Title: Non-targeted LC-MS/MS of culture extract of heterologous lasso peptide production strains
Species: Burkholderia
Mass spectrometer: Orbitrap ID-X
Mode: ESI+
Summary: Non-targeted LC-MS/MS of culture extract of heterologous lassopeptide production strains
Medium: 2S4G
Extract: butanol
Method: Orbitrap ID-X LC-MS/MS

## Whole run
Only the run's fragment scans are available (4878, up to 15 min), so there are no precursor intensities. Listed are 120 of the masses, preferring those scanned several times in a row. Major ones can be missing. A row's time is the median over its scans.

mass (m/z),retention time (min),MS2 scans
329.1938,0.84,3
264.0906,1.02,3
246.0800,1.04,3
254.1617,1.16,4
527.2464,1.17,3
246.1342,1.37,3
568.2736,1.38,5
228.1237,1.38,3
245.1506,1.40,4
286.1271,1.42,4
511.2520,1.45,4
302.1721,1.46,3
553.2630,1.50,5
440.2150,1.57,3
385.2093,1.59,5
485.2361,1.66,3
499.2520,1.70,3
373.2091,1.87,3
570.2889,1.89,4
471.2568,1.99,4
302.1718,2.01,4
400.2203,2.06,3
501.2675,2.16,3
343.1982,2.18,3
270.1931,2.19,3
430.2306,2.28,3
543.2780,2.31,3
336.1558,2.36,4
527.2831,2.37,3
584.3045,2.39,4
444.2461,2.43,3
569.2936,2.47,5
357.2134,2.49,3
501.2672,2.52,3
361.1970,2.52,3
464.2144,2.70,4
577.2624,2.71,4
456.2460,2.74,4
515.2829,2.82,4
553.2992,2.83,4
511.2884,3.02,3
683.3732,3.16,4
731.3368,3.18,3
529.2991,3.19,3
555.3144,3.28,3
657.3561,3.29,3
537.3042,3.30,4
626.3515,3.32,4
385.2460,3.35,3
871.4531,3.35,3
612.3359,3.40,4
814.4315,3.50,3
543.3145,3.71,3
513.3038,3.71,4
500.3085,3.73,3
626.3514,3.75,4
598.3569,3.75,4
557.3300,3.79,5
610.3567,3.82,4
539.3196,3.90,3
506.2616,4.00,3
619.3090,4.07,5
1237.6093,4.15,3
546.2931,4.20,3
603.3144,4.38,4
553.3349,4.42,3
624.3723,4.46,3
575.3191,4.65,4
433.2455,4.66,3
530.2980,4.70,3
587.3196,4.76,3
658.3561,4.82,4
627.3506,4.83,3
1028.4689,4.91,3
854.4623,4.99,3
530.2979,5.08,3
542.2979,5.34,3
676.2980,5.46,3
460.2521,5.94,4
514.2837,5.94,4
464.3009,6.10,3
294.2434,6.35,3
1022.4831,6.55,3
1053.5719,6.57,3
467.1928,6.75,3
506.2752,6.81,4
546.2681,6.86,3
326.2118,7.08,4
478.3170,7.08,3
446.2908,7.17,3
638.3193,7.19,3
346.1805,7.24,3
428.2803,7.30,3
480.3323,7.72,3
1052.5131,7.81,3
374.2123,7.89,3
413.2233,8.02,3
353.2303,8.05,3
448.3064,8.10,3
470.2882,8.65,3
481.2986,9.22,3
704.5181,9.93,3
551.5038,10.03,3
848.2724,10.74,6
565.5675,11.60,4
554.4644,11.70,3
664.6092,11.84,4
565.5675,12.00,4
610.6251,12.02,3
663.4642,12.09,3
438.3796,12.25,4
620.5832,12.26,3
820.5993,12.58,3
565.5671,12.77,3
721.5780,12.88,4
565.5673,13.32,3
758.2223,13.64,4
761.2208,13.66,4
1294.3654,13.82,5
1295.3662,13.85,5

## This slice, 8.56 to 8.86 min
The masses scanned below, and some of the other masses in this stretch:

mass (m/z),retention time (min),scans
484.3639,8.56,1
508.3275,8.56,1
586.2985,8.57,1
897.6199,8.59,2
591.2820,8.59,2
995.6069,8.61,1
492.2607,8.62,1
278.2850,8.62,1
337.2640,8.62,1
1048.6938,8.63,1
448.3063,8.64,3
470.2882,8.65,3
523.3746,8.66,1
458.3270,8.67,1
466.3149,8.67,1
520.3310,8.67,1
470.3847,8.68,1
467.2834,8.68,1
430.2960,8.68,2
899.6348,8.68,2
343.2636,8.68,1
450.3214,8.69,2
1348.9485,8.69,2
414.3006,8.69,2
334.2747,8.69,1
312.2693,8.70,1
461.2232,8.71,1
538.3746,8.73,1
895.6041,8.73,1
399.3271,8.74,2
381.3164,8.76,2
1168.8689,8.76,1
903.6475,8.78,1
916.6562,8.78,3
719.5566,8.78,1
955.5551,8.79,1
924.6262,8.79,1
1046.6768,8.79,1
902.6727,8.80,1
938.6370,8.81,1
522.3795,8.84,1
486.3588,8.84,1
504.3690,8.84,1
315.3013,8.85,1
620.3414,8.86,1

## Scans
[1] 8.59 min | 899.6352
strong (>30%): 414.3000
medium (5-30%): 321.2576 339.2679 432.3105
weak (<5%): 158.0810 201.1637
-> Composition C52H87N2O10+; not identified further. (p = 1.00). Class: Steroids and steroid derivatives.
Peak formulas, by exact mass: 158.0810: C7H12NO3+; 201.1637: C15H21+; 321.2576: C24H33+; 339.2679: C24H35O+; 414.3000: C26H40NO3+; 432.3105: C26H42NO4+

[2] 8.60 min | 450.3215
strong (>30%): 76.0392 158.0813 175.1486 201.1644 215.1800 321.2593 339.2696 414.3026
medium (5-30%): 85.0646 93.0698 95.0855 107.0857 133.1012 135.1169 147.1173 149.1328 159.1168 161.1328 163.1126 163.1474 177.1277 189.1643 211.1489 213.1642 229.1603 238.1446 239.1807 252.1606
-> Neutral formula C26H43NO5 ([M+H]+); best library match Glycoursodeoxycholic acid, SMILES CC(CCC(=O)NCC(=O)O)C1CCC2C3C(O)CC4CC(O)CCC4(C)C3CCC12C. A positional isomer or stereoisomer could give the same spectrum.
Peak formulas, by exact mass: 76.0392: C2H6NO2+; 85.0646: C5H9O+; 93.0698: C7H9+; 95.0855: C7H11+; 107.0857: C8H11+; 133.1012: C10H13+; 135.1169: C10H15+; 147.1173: C11H15+; 149.1328: C11H17+; 158.0813: C7H12NO3+ (*C(C)CCC(=O)NCC(=O)O); 159.1168: C12H15+; 161.1328: C12H17+; 163.1126: C11H15O+; 163.1474: C12H19+; 175.1486: C13H19+; 177.1277: C12H17O+; 189.1643: C14H21+; 201.1644: C15H21+; 211.1489: C16H19+; 213.1642: C16H21+; 215.1800: C16H23+; 238.1446: C13H20NO3+; 252.1606: C14H22NO3+ (loss of C12H22O2); 339.2696: C24H35O+

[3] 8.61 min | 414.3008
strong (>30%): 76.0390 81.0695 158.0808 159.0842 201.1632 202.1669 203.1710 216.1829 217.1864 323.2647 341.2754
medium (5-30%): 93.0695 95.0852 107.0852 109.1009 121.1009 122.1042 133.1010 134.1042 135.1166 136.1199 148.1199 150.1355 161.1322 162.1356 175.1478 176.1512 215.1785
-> Appears at about the same time as scan 2, and the two masses fit one molecule, C26H43NO5, as [M+H]+ there and [M+H-2H2O]+ here. So this ion is probably C26H40NO3+.

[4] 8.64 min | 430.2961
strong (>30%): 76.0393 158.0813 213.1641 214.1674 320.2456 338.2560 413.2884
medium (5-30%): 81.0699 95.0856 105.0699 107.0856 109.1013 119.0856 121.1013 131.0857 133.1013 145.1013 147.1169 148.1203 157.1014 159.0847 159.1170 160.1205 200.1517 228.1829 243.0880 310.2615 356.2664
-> Ion formula probably C26H40NO4+. (p = 0.86).
Peak formulas, by exact mass: 76.0393: C2H6NO2+; 81.0699: C6H9+; 95.0856: C7H11+; 105.0699: C8H9+; 107.0856: C8H11+; 109.1013: C8H13+; 119.0856: C9H11+; 121.1013: C9H13+; 131.0857: C10H11+; 133.1013: C10H13+; 145.1013: C11H13+; 147.1169: C11H15+; 157.1014: C12H13+; 158.0813: C7H12NO3+; 159.1170: C12H15+; 213.1641: C16H21+

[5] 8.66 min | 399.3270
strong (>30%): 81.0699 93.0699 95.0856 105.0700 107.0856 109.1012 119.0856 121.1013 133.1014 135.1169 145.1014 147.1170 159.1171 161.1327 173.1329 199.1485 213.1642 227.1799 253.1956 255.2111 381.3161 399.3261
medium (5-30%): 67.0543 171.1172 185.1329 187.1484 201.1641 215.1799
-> Composition C27H43O2+; not identified further. (p = 1.00).
Peak formulas, by exact mass: 67.0543: C5H7+; 81.0699: C6H9+; 93.0699: C7H9+; 95.0856: C7H11+; 105.0700: C8H9+; 107.0856: C8H11+; 109.1012: C8H13+; 119.0856: C9H11+; 121.1013: C9H13+; 133.1014: C10H13+; 135.1169: C10H15+; 145.1014: C11H13+; 147.1170: C11H15+; 159.1171: C12H15+; 161.1327: C12H17+; 171.1172: C13H15+; 173.1329: C13H17+; 185.1329: C14H17+; 187.1484: C14H19+; 199.1485: C15H19+; 201.1641: C15H21+ (loss of C12H22O2); 213.1642: C16H21+ (loss of C11H22O2); 215.1799: C16H23+ (loss of C11H20O2); 227.1799: C17H23+ (loss of C10H20O2); 253.1956: C19H25+ (loss of C8H18O2); 255.2111: C19H27+ (loss of C8H16O2); 381.3161: C27H41O+ (loss of H2O); 399.3261: C27H43O2+ (precursor)

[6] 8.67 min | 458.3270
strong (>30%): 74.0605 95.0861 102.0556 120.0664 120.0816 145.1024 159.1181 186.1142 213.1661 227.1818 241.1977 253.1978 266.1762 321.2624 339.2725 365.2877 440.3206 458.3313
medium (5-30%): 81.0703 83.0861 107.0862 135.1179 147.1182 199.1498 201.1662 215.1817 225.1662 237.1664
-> Small ions: 107.0862 C8H11+, 102.0556 C4H8NO2+, 95.0861 C7H11+, 83.0861 C6H11+, 81.0703 C6H9+, 74.0605 C3H8NO+. Formula: undetermined. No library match.

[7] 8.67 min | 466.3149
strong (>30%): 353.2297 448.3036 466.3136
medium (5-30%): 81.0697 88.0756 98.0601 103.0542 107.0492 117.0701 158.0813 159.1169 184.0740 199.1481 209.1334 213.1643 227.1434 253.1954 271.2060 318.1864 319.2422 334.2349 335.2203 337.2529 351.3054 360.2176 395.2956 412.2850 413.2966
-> Neutral losses: H2O to 448.3036. Small ions: 159.1169 C12H15+, 158.0813 C7H12NO3+, 117.0701 C9H9+, 107.0492 C7H7O+, 103.0542 C8H7+, 98.0601 C5H8NO+, 88.0756 C4H10NO+, 81.0697 C6H9+. Formula: undetermined. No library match.

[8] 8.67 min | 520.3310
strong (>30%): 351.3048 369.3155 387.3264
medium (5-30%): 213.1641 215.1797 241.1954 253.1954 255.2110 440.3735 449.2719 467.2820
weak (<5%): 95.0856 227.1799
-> Ion formula probably C26H50NO7S+. A better scan would help confirm this.

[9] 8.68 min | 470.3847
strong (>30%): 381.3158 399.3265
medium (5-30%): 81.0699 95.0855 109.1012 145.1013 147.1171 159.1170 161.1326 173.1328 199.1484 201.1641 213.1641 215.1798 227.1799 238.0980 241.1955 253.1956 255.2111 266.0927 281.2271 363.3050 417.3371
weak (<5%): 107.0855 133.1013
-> C27H52NO5+; most likely C27H48O5 as [M+NH4]+. No structure assigned. (p = 0.97).
Chance of each structure for C27H48O5 [M+NH4]+: 5beta-Bufol, CC(CCCC(C)(O)CO)C1CCC2C3C(O)CC4CC(O)CCC4(C)C3CC(O)C12C (14%); 5b-Cholestane-3a,7a,12a,24,25-pentol, CC(CCC(O)C(C)(C)O)C1CCC2C3C(O)CC4CC(O)CCC4(C)C3CC(O)C12C (8%); 5b-Cholestane-3a,7a,12a,23R,25-pentol, CC(CC(O)CC(C)(C)O)C1CCC2C3C(O)CC4CC(O)CCC4(C)C3CC(O)C12C (5%); 5beta-cholestane-3alpha,7alpha,12alpha,24,26-pentol, CC(CO)C(O)CCC(C)C1CCC2C3C(O)CC4CC(O)CCC4(C)C3CC(O)C12C (4%); not listed (69%)
Peak formulas, by exact mass: 81.0699: C6H9+; 95.0855: C7H11+; 107.0855: C8H11+; 109.1012: C8H13+; 133.1013: C10H13+; 145.1013: C11H13+; 147.1171: C11H15+; 159.1170: C12H15+; 161.1326: C12H17+; 173.1328: C13H17+; 199.1484: C15H19+; 201.1641: C15H21+; 213.1641: C16H21+; 215.1798: C16H23+; 227.1799: C17H23+; 241.1955: C18H25+; 253.1956: C19H25+; 255.2111: C19H27+; 381.3158: C27H41O+; 399.3265: C27H43O2+; 417.3371: C27H45O3+ (loss of 2 H2O + NH3)

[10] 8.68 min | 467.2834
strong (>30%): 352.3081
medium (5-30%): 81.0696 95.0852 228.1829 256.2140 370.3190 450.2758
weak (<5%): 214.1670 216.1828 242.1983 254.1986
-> Small ions: 95.0852 C7H11+, 81.0696 C6H9+. Formula: undetermined. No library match.

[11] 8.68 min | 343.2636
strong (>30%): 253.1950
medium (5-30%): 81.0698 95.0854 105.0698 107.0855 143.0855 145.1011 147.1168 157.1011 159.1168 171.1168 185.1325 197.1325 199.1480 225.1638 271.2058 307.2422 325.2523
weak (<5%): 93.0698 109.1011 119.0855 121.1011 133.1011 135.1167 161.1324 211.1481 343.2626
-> Composition C23H35O2+; not identified further. (p = 1.00). Class: Steroids and steroid derivatives.
Peak formulas, by exact mass: 81.0698: C6H9+; 93.0698: C7H9+; 95.0854: C7H11+; 105.0698: C8H9+; 107.0855: C8H11+; 109.1011: C8H13+; 119.0855: C9H11+; 121.1011: C9H13+; 133.1011: C10H13+; 135.1167: C10H15+; 143.0855: C11H11+; 145.1011: C11H13+ (loss of C12H22O2); 147.1168: C11H15+ (loss of C12H20O2); 157.1011: C12H13+ (loss of C11H22O2); 159.1168: C12H15+ (loss of C11H20O2); 161.1324: C12H17+ (loss of C11H18O2); 171.1168: C13H15+ (loss of C10H20O2); 185.1325: C14H17+ (loss of C9H18O2); 197.1325: C15H17+ (loss of C8H18O2); 199.1480: C15H19+ (loss of C8H16O2); 211.1481: C16H19+ (loss of C7H16O2); 225.1638: C17H21+ (loss of C6H14O2); 253.1950: C19H25+ (loss of C4H10O2); 271.2058: C19H27O+ (loss of C4H8O); 307.2422: C23H31+ (loss of 2 H2O); 325.2523: C23H33O+ (loss of H2O); 343.2626: C23H35O2+ (precursor)

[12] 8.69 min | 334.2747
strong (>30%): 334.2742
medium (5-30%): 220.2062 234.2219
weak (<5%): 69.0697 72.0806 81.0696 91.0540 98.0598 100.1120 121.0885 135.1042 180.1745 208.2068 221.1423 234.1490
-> Composition C21H36NO2+; not identified further. (p = 0.99).
Peak formulas, by exact mass: 69.0697: C5H9+; 72.0806: C4H10N+; 81.0696: C6H9+; 91.0540: C7H7+; 98.0598: C5H8NO+; 100.1120: C6H14N+; 180.1745: C12H22N+ (loss of C9H14O2); 208.2068: C14H26N+ (loss of C7H10O2); 220.2062: C15H26N+ (loss of C6H10O2); 234.1490: C14H20NO2+ (loss of C7H16); 234.2219: C16H28N+ (loss of C5H8O2); 334.2742: C21H36NO2+ (precursor)

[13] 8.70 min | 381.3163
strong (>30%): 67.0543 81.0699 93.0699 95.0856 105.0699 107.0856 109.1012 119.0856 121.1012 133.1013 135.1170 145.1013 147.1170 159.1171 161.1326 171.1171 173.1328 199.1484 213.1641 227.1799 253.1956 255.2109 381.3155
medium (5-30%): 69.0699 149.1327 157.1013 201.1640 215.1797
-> Composition C27H41O+; not identified further. (p = 1.00).
Peak formulas, by exact mass: 67.0543: C5H7+; 69.0699: C5H9+; 81.0699: C6H9+; 93.0699: C7H9+; 95.0856: C7H11+; 105.0699: C8H9+; 107.0856: C8H11+; 109.1012: C8H13+; 119.0856: C9H11+; 121.1012: C9H13+; 133.1013: C10H13+; 135.1170: C10H15+; 145.1013: C11H13+; 147.1170: C11H15+; 149.1327: C11H17+; 157.1013: C12H13+; 159.1171: C12H15+; 161.1326: C12H17+; 171.1171: C13H15+; 173.1328: C13H17+; 199.1484: C15H19+ (loss of C12H22O); 201.1640: C15H21+ (loss of C12H20O); 213.1641: C16H21+ (loss of C11H20O); 215.1797: C16H23+ (loss of C11H18O); 227.1799: C17H23+ (loss of C10H18O); 253.1956: C19H25+ (loss of C8H16O); 255.2109: C19H27+ (loss of C8H14O); 381.3155: C27H41O+ (precursor)

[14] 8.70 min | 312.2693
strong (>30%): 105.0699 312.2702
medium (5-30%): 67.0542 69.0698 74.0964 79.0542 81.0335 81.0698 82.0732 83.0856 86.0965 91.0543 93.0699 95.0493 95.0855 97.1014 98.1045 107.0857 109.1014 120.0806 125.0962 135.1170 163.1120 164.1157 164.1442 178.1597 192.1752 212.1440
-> Ion formula probably C22H34N+. (p = 0.76).
Peak formulas, by exact mass: 67.0542: C5H7+; 69.0698: C5H9+; 74.0964: C4H12N+; 79.0542: C6H7+; 81.0698: C6H9+; 83.0856: C6H11+; 86.0965: C5H12N+; 91.0543: C7H7+; 93.0699: C7H9+; 95.0855: C7H11+; 97.1014: C7H13+; 105.0699: C8H9+; 107.0857: C8H11+; 109.1014: C8H13+; 120.0806: C8H10N+ (loss of C14H24); 135.1170: C10H15+ (loss of C12H19N); 164.1442: C11H18N+ (loss of C11H16); 178.1597: C12H20N+ (loss of C10H14); 192.1752: C13H22N+ (loss of C9H12); 212.1440: C15H18N+ (loss of C7H16); 312.2702: C22H34N+ (precursor)

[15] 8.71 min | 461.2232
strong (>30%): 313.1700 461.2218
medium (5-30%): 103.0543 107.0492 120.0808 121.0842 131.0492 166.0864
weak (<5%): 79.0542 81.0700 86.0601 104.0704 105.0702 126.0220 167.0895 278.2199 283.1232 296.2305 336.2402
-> Small ions: 120.0808 C8H10N+, 107.0492 C7H7O+, 103.0543 C8H7+, 86.0601 C4H8NO+, 79.0542 C6H7+. Formula: undetermined. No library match.

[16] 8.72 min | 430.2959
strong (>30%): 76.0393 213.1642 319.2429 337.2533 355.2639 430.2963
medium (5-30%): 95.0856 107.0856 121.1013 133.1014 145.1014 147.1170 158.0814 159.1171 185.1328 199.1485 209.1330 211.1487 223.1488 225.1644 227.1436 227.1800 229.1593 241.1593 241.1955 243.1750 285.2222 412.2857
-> Composition C26H40NO4+; not identified further. (p = 1.00).
Peak formulas, by exact mass: 76.0393: C2H6NO2+; 95.0856: C7H11+; 107.0856: C8H11+; 121.1013: C9H13+; 133.1014: C10H13+; 145.1014: C11H13+; 147.1170: C11H15+; 158.0814: C7H12NO3+; 159.1171: C12H15+; 185.1328: C14H17+; 199.1485: C15H19+; 209.1330: C16H17+; 211.1487: C16H19+; 213.1642: C16H21+; 223.1488: C17H19+; 225.1644: C17H21+; 227.1436: C16H19O+; 227.1800: C17H23+; 229.1593: C16H21O+; 241.1593: C17H21O+ (loss of C9H19NO3); 241.1955: C18H25+ (loss of C8H15NO4); 243.1750: C17H23O+ (loss of C9H17NO3); 285.2222: C20H29O+ (loss of C6H11NO3); 319.2429: C24H31+; 337.2533: C24H33O+ (loss of C2H7NO3); 355.2639: C24H35O2+ (loss of C2H5NO2); 412.2857: C26H38NO3+ (loss of H2O); 430.2963: C26H40NO4+ (precursor)

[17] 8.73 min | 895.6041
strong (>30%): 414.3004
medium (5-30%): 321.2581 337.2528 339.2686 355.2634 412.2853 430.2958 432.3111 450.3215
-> Ion formula probably C52H83N2O10+. Another ion of the same compound would help confirm this. (p = 0.72).
Peak formulas, by exact mass: 321.2581: C24H33+; 337.2528: C24H33O+; 339.2686: C24H35O+; 355.2634: C24H35O2+; 412.2853: C26H38NO3+; 414.3004: C26H40NO3+; 430.2958: C26H40NO4+; 432.3111: C26H42NO4+; 450.3215: C26H44NO5+

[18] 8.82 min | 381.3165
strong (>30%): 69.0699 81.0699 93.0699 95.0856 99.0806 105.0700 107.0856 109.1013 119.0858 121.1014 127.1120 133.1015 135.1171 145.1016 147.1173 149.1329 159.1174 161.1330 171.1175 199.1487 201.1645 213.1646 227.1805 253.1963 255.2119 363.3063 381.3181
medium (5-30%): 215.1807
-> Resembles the [M+H-H2O]+ spectrum of 24-oxocholesterol (LMST01010133) (CC(C)C(=O)CCC(C)C1CCC2C3CC=C4CC(O)CCC4(C)C3CCC12C, m/z 383.3308); the precursor differs by -H2. 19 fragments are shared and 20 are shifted. Ion formula C27H41O+. The link is tentative.
Peak formulas, by exact mass: 69.0699: C5H9+; 81.0699: C6H9+; 93.0699: C7H9+; 95.0856: C7H11+; 105.0700: C8H9+; 107.0856: C8H11+; 109.1013: C8H13+; 119.0858: C9H11+; 121.1014: C9H13+; 127.1120: C8H15O+; 133.1015: C10H13+; 135.1171: C10H15+; 145.1016: C11H13+; 147.1173: C11H15+; 149.1329: C11H17+; 159.1174: C12H15+; 161.1330: C12H17+; 171.1175: C13H15+; 199.1487: C15H19+ (loss of C12H22O); 201.1645: C15H21+ (loss of C12H20O); 213.1646: C16H21+ (loss of C11H20O); 227.1805: C17H23+ (loss of C10H18O); 253.1963: C19H25+ (loss of C8H16O); 255.2119: C19H27+ (loss of C8H14O); 363.3063: C27H39+ (loss of H2O); 381.3181: C27H41O+ (precursor)

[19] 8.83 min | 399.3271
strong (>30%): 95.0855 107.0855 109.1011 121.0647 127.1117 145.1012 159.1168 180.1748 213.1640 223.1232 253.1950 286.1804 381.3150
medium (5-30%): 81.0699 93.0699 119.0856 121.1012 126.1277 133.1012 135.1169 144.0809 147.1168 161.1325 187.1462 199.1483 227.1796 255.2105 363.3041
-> Composition C27H43O2+; not identified further. (p = 0.90).
Peak formulas, by exact mass: 81.0699: C6H9+; 93.0699: C7H9+; 95.0855: C7H11+; 107.0855: C8H11+; 109.1011: C8H13+; 119.0856: C9H11+; 121.0647: C8H9O+; 121.1012: C9H13+; 127.1117: C8H15O+; 133.1012: C10H13+; 135.1169: C10H15+; 145.1012: C11H13+; 147.1168: C11H15+; 159.1168: C12H15+; 161.1325: C12H17+; 199.1483: C15H19+; 213.1640: C16H21+ (loss of C11H22O2); 227.1796: C17H23+ (loss of C10H20O2); 253.1950: C19H25+ (loss of C8H18O2); 255.2105: C19H27+ (loss of C8H16O2); 363.3041: C27H39+ (loss of 2 H2O); 381.3150: C27H41O+ (loss of H2O)

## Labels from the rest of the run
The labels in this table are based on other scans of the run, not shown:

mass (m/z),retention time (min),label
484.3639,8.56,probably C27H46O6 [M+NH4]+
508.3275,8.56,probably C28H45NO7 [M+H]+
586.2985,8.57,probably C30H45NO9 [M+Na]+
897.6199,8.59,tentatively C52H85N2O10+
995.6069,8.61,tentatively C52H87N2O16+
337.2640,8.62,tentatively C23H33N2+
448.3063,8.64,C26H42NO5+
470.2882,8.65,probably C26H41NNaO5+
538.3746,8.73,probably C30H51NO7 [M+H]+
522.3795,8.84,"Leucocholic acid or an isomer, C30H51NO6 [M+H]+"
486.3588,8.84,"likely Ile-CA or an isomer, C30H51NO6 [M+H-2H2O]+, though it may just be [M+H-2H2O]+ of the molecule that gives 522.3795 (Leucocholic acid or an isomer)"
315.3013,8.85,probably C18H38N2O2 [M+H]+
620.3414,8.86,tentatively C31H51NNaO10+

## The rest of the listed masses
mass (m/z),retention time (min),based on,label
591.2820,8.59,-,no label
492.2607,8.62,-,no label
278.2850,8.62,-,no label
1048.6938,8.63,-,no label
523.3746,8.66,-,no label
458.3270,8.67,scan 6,no label
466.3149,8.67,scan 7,no label
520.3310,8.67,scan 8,tentatively C26H50NO7S+
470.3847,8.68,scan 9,probably C27H48O5 [M+NH4]+
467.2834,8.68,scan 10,no label
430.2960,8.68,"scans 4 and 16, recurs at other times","tentatively C26H40NO4+ (perhaps background, or a peak's tail)"
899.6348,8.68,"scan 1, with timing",probably [2M+H]+ of the molecule that gives 450.3214 (putatively Glycoursodeoxycholic acid)
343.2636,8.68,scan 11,C23H35O2+
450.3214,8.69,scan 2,"putatively Glycoursodeoxycholic acid, C26H43NO5 [M+H]+"
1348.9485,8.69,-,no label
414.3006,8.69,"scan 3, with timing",probably [M+H-2H2O]+ of the molecule that gives 450.3214 (putatively Glycoursodeoxycholic acid)
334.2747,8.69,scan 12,C21H36NO2+
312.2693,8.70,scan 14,tentatively C22H34N+
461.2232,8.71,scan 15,no label
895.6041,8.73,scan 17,tentatively C52H83N2O10+
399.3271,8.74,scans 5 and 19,C27H43O2+
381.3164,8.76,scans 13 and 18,C27H41O+
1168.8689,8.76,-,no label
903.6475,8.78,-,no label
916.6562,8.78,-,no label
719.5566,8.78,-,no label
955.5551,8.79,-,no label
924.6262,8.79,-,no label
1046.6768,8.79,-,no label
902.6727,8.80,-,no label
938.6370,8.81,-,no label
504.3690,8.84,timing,probably [M+H-H2O]+ of the molecule that gives 522.3795 (Leucocholic acid or an isomer)

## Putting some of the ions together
- At 8.69 min, 3 masses probably come from one molecule, putatively Glycoursodeoxycholic acid (C26H43NO5): 450.3214 [M+H]+, 414.3006 [M+H-2H2O]+ and 899.6348 [2M+H]+.
- At 8.84 min, 2 masses probably come from one molecule, Leucocholic acid or an isomer (C30H51NO6): 522.3795 [M+H]+ and 504.3690 [M+H-H2O]+.